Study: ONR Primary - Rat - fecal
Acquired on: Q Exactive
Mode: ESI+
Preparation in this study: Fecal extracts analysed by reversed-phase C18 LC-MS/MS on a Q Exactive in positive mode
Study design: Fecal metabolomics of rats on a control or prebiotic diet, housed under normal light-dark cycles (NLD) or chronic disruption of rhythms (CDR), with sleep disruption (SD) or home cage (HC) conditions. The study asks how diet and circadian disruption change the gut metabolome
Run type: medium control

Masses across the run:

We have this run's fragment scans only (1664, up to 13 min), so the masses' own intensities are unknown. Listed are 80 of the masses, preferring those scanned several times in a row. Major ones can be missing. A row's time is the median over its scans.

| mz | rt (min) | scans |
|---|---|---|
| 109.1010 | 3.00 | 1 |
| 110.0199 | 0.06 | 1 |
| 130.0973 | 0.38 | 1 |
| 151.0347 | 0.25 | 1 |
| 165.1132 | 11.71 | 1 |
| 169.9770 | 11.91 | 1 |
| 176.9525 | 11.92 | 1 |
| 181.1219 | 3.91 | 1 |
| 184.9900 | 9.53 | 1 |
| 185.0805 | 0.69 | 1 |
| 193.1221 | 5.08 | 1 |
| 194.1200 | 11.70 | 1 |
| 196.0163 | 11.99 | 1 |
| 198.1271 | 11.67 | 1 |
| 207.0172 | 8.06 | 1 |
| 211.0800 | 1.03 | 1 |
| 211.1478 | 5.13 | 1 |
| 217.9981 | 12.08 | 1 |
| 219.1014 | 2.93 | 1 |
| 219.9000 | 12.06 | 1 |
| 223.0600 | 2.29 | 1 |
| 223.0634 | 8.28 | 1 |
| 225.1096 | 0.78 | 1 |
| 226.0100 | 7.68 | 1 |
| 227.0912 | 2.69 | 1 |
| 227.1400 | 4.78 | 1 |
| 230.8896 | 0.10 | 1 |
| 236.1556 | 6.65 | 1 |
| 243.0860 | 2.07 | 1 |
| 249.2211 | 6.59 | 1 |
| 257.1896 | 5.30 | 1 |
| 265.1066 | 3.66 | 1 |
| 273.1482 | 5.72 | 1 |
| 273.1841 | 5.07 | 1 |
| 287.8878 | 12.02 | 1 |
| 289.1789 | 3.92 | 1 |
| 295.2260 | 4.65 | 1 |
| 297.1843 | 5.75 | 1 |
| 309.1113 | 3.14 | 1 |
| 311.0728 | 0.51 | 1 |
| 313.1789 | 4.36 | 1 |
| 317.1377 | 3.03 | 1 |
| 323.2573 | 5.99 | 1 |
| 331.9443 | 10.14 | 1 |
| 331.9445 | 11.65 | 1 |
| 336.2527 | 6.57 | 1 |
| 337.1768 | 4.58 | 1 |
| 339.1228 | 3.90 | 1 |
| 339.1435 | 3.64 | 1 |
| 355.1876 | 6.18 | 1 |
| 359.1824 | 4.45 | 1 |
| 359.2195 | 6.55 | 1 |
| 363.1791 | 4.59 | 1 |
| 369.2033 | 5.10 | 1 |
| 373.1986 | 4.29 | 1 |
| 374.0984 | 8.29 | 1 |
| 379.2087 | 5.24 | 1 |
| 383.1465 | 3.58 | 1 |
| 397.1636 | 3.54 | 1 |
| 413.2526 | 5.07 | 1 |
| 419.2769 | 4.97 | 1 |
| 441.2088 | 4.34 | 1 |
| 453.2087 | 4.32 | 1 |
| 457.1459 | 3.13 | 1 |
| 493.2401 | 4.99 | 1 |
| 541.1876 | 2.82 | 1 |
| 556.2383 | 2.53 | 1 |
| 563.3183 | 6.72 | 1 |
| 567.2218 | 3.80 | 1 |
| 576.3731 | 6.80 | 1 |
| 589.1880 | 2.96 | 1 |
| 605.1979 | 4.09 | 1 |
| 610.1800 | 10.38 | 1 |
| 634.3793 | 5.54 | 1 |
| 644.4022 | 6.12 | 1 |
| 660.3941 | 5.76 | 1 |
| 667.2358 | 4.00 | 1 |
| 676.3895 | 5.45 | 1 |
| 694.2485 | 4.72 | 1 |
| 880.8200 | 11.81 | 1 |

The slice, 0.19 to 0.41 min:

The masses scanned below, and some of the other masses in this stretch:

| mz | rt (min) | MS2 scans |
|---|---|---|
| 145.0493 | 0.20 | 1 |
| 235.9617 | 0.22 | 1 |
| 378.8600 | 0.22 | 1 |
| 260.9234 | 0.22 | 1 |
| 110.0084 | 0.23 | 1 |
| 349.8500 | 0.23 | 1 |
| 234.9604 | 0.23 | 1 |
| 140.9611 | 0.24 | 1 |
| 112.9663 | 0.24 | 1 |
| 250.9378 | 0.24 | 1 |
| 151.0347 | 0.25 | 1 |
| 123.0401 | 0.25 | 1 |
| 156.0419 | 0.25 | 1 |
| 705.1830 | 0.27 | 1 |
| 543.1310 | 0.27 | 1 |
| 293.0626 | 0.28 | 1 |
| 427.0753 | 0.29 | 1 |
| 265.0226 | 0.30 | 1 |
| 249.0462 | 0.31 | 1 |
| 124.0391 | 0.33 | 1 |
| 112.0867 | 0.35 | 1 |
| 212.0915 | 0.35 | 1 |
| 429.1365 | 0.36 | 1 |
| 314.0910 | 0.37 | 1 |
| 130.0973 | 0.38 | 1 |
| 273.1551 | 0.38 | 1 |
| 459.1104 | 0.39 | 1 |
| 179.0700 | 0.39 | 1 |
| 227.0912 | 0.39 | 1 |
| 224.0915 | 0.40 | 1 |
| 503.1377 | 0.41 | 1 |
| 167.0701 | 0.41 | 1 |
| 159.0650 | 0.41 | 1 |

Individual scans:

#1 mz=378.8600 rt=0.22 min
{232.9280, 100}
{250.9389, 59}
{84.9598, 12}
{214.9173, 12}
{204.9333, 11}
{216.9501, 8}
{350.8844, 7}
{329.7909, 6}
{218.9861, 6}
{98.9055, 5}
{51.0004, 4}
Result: Likely inorganic or metal-containing ion. (p = 0.80)

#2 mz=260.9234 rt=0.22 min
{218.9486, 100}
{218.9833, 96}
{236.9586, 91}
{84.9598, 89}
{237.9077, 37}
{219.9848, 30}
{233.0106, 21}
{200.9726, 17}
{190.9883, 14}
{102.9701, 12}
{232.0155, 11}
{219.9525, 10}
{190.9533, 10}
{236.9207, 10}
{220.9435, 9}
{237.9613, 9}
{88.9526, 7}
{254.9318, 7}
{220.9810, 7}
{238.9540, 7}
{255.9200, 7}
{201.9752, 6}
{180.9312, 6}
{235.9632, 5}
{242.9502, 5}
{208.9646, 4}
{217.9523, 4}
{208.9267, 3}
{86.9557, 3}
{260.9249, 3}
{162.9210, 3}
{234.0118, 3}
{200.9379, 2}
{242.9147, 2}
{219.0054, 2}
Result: Likely inorganic or metal-containing ion. (p = 0.80)

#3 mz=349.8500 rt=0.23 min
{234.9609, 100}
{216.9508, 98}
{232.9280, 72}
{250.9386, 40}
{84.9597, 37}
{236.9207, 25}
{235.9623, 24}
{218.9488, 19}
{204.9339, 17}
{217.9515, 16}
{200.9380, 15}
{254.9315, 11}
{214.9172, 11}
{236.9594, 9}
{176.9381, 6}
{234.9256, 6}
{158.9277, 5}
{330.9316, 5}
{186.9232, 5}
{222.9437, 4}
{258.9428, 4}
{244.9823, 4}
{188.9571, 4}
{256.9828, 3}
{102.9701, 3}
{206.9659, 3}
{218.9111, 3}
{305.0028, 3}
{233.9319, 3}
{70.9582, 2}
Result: Likely inorganic or metal-containing ion. (p = 0.80)

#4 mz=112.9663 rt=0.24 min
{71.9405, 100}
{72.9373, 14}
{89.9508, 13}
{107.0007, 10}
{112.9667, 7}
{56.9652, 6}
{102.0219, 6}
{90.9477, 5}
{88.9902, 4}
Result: Likely inorganic or metal-containing ion. (p = 0.80)

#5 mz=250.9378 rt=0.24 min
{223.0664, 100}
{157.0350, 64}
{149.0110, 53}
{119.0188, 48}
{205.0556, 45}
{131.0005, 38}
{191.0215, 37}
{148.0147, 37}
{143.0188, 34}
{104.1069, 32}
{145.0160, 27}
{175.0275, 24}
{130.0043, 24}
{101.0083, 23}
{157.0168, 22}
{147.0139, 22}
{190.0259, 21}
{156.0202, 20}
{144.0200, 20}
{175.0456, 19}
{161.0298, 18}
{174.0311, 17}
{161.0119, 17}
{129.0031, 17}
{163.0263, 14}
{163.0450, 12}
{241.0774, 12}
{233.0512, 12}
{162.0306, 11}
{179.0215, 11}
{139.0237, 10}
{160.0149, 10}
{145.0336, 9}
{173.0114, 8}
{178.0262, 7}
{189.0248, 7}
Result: Likely inorganic or metal-containing ion. A better scan would help confirm this. (p = 0.74)

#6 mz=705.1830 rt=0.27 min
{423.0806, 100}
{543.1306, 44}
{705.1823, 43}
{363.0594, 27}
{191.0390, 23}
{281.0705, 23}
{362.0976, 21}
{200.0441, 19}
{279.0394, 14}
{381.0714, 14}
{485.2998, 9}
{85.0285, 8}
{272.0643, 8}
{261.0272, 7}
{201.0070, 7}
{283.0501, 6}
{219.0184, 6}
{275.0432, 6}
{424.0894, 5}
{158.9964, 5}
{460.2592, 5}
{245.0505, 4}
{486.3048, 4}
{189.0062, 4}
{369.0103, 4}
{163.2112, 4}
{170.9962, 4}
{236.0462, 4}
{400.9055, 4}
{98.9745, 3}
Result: Precursor loses C6H10O5 to 543.1306. By mass alone: 85.0285 C4H5O2+. Formula: undetermined. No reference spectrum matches.

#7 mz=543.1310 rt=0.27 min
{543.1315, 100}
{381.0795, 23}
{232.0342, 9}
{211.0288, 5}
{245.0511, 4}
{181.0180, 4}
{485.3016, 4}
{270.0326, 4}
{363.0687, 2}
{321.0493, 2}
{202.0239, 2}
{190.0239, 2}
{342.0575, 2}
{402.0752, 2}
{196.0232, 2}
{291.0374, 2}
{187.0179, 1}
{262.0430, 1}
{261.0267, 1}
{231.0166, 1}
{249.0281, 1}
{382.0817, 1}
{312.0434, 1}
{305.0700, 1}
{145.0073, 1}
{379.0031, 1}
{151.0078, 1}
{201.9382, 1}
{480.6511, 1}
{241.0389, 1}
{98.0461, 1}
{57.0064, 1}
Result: Ion C18H32KO16+, likely [M+K]+ of C18H32O16; structure open. A better scan would help confirm this. (p = 0.79).
Possible structures for C18H32O16 [M+K]+ (probability): 0.38 Melezitose, OCC1OC(OC2C(O)C(CO)OC2(CO)OC2OC(CO)C(O)C(O)C2O)C(O)C(O)C1O | 0.62 other
Peak assignments: 245.0511 = C6H13O10+ | 363.0687 = C12H20KO10+ | 381.0795 = C12H22KO11+ | 543.1315 = precursor

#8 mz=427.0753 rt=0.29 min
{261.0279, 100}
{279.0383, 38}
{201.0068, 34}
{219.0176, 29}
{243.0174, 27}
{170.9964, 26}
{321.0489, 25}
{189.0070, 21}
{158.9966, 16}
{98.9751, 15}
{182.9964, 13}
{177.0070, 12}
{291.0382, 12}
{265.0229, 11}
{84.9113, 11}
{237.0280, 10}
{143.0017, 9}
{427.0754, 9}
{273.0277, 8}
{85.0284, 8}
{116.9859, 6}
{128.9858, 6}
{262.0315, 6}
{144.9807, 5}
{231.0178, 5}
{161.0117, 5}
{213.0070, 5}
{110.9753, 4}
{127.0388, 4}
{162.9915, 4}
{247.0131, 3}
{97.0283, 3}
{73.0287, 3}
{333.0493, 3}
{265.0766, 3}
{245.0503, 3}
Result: Precursor loses C6H10O5 to 265.0229. By mass alone: 85.0284 C4H5O2+. Formula: undetermined. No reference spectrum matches.

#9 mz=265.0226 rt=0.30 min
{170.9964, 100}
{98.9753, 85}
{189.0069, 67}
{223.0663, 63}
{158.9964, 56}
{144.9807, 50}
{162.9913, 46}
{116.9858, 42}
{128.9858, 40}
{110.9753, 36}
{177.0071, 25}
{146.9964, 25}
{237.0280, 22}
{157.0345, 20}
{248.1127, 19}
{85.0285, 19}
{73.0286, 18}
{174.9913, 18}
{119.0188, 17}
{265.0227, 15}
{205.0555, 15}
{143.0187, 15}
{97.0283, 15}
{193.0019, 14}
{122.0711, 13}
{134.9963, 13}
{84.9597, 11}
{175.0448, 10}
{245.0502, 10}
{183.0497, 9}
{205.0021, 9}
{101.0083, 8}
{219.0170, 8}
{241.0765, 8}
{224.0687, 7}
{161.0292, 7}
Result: Probably not a sample metabolite as such: calcium adduct ion, CaC7H13O8+. (p = 0.97)

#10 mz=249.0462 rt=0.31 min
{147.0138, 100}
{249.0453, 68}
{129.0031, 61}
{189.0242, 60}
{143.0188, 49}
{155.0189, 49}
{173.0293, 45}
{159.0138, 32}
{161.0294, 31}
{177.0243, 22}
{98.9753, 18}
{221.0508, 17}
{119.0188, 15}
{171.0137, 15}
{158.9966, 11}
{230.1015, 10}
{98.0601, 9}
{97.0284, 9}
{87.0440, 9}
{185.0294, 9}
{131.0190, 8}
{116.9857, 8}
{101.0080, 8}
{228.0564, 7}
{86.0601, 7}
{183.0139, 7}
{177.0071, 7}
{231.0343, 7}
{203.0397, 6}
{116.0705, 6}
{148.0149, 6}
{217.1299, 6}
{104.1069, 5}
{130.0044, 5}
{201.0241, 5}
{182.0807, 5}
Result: Precursor loses CO to 221.0508. By mass alone: 87.0440 C4H7O2+. Formula: undetermined. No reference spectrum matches.

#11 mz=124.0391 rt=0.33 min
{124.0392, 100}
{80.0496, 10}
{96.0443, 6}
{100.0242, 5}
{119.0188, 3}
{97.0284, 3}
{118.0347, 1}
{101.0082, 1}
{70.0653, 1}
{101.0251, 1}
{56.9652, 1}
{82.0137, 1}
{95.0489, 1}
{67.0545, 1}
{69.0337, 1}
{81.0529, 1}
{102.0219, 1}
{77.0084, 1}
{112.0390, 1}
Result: [M+H]+ of C6H5NO2; best candidate, uncertain: nicotinic acid, O=C(O)c1cccnc1. (p = 0.57). Likely class: Pyridines and derivatives.
Possible structures for C6H5NO2 [M+H]+ (probability): 0.57 nicotinic acid, O=C(O)c1cccnc1 | 0.20 Isonicotinic acid, O=C(O)c1ccncc1 | 0.09 2-hydroxyazepin-4-one, O=c1cccnc(O)c1 | 0.14 other
Peak assignments: 69.0337 = C4H5O+ | 80.0496 = C5H6N+ | 96.0443 = C5H6NO+ | 97.0284 = C5H5O2+ | 124.0392 = precursor

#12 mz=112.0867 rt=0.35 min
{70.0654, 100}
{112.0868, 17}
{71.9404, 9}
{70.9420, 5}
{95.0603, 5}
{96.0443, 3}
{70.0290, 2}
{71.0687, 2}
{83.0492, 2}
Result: Ion formula C5H10N3+; adduct and structure open. This ion alone may not settle the call. (p = 0.96).
Peak assignments: 70.0654 = C4H8N+ | 95.0603 = C5H7N2+ | 112.0868 = precursor

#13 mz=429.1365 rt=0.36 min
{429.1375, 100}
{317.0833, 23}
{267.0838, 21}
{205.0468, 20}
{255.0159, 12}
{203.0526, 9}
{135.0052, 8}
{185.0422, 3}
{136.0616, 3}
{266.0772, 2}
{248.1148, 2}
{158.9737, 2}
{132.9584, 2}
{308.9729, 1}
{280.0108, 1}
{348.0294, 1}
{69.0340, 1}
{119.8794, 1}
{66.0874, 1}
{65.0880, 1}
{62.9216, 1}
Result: Ion formula probably C17H26NaO11+. (p = 0.80).
Peak assignments: 69.0340 = C4H5O+ | 135.0052 = C5H4NaO3+ | 185.0422 = C6H10NaO5+ | 203.0526 = C6H12NaO6+ | 205.0468 = C9H10NaO4+ | 267.0838 = C11H16NaO6+ | 317.0833 = C11H18NaO9+ | 429.1375 = precursor

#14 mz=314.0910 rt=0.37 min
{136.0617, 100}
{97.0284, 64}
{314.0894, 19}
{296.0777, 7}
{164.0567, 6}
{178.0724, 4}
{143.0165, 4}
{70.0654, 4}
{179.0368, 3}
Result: Putatively 5'-Deoxy-5'-(methylsulfinyl)adenosine (C11H15N5O4S, [M+H]+): CS(=O)CC1OC(n2cnc3c(N)ncnc32)C(O)C1O. Class: 5'-deoxyribonucleosides.
Peak assignments: 70.0654 = C4H8N+ | 97.0284 = C5H5O2+ | 136.0617 = C5H6N5+ protonated adenine | 143.0165 = C6H7O2S+ | 164.0567 = C6H6N5O+ | 178.0724 = C7H8N5O+ | 314.0894 = precursor

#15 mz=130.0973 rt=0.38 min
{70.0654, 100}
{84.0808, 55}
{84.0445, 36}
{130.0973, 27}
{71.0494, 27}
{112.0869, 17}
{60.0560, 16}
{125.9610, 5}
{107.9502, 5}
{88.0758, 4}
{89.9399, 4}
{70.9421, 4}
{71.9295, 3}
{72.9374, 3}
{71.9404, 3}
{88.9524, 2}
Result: Ion formula C5H12N3O+; adduct and structure open. (p = 0.98).
Possible structures for C5H11N3O [M+H]+ (probability): 0.24 4-guanidinobutanal, N=C(N)NCCCC=O | 0.04 2-hydroxypyrrolidine-1-carboximidamide, N=C(N)N1CCCC1O | 0.72 other
Peak assignments: 70.0654 = C4H8N+ | 71.0494 = C4H7O+ | 84.0445 = C4H6NO+ | 112.0869 = C5H10N3+ | 130.0973 = precursor

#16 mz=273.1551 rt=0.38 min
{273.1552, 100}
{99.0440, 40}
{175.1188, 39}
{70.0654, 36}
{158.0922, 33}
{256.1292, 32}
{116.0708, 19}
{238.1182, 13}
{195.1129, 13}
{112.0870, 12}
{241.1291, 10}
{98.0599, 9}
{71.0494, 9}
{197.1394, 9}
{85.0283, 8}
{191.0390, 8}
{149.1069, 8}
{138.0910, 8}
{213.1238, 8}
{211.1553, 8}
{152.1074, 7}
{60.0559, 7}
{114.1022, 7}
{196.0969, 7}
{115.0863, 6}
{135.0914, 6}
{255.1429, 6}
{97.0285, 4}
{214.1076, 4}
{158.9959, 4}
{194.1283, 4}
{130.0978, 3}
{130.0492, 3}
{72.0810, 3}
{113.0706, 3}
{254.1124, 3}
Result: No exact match. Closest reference: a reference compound, CCC=CC(=O)NC(CCCNC(=N)N)C(=O)O ([M+H]+ 257.1608), shifted by +15.9949 (+O). Ion C11H21N4O4+, neutral C11H20N4O4. The link is tentative.
Peak assignments: 70.0654 = C4H8N+ | 71.0494 = C4H7O+ | 72.0810 = C4H10N+ | 85.0283 = C4H5O2+ | 98.0599 = C5H8NO+ | 99.0440 = C5H7O2+ | 112.0870 = C5H10N3+ | 113.0706 = C5H9N2O+ | 114.1022 = C5H12N3+ | 115.0863 = C5H11N2O+ | 116.0708 = C5H10NO2+ | 130.0978 = C5H12N3O+ | 138.0910 = C8H12NO+ | 152.1074 = C9H14NO+ | 158.0922 = C6H12N3O2+ | 175.1188 = C6H15N4O2+ | 194.1283 = C10H16N3O+ | 195.1129 = C10H15N2O2+ | 213.1238 = C10H17N2O3+ | 214.1076 = C10H16NO4+ | 256.1292 = C11H18N3O4+ | 273.1552 = precursor

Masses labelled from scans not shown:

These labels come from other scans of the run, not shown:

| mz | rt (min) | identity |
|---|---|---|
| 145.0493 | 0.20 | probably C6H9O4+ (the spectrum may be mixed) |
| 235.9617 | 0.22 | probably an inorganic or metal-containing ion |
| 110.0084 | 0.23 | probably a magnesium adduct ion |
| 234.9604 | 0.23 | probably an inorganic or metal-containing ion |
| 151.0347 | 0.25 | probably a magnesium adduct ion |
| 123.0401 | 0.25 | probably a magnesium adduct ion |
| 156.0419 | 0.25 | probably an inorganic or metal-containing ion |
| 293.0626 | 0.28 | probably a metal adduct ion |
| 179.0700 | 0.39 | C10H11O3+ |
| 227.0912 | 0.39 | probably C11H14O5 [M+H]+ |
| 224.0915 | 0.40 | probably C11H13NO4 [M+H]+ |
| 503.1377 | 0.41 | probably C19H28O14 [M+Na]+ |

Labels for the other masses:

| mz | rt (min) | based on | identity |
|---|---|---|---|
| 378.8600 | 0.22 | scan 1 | probably an inorganic or metal-containing ion |
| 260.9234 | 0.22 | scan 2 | probably an inorganic or metal-containing ion |
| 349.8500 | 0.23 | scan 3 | probably an inorganic or metal-containing ion |
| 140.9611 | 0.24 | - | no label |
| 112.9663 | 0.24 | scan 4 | probably an inorganic or metal-containing ion |
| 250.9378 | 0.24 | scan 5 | probably an inorganic or metal-containing ion |
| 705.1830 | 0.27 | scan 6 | no label |
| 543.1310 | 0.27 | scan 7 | probably C18H32O16 [M+K]+ |
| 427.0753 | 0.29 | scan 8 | no label |
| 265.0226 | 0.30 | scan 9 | probably a calcium adduct ion |
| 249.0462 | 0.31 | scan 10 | no label |
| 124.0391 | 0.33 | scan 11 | tentatively nicotinic acid, C6H5NO2 [M+H]+ |
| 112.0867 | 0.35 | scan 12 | probably C5H10N3+ |
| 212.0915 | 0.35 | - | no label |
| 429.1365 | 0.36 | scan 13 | tentatively C17H26NaO11+ |
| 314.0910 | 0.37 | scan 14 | putatively 5'-Deoxy-5'-(methylsulfinyl)adenosine, C11H15N5O4S [M+H]+ |
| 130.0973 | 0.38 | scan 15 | C5H12N3O+ |
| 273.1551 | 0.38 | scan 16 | probably C11H20N4O4 [M+H]+ |
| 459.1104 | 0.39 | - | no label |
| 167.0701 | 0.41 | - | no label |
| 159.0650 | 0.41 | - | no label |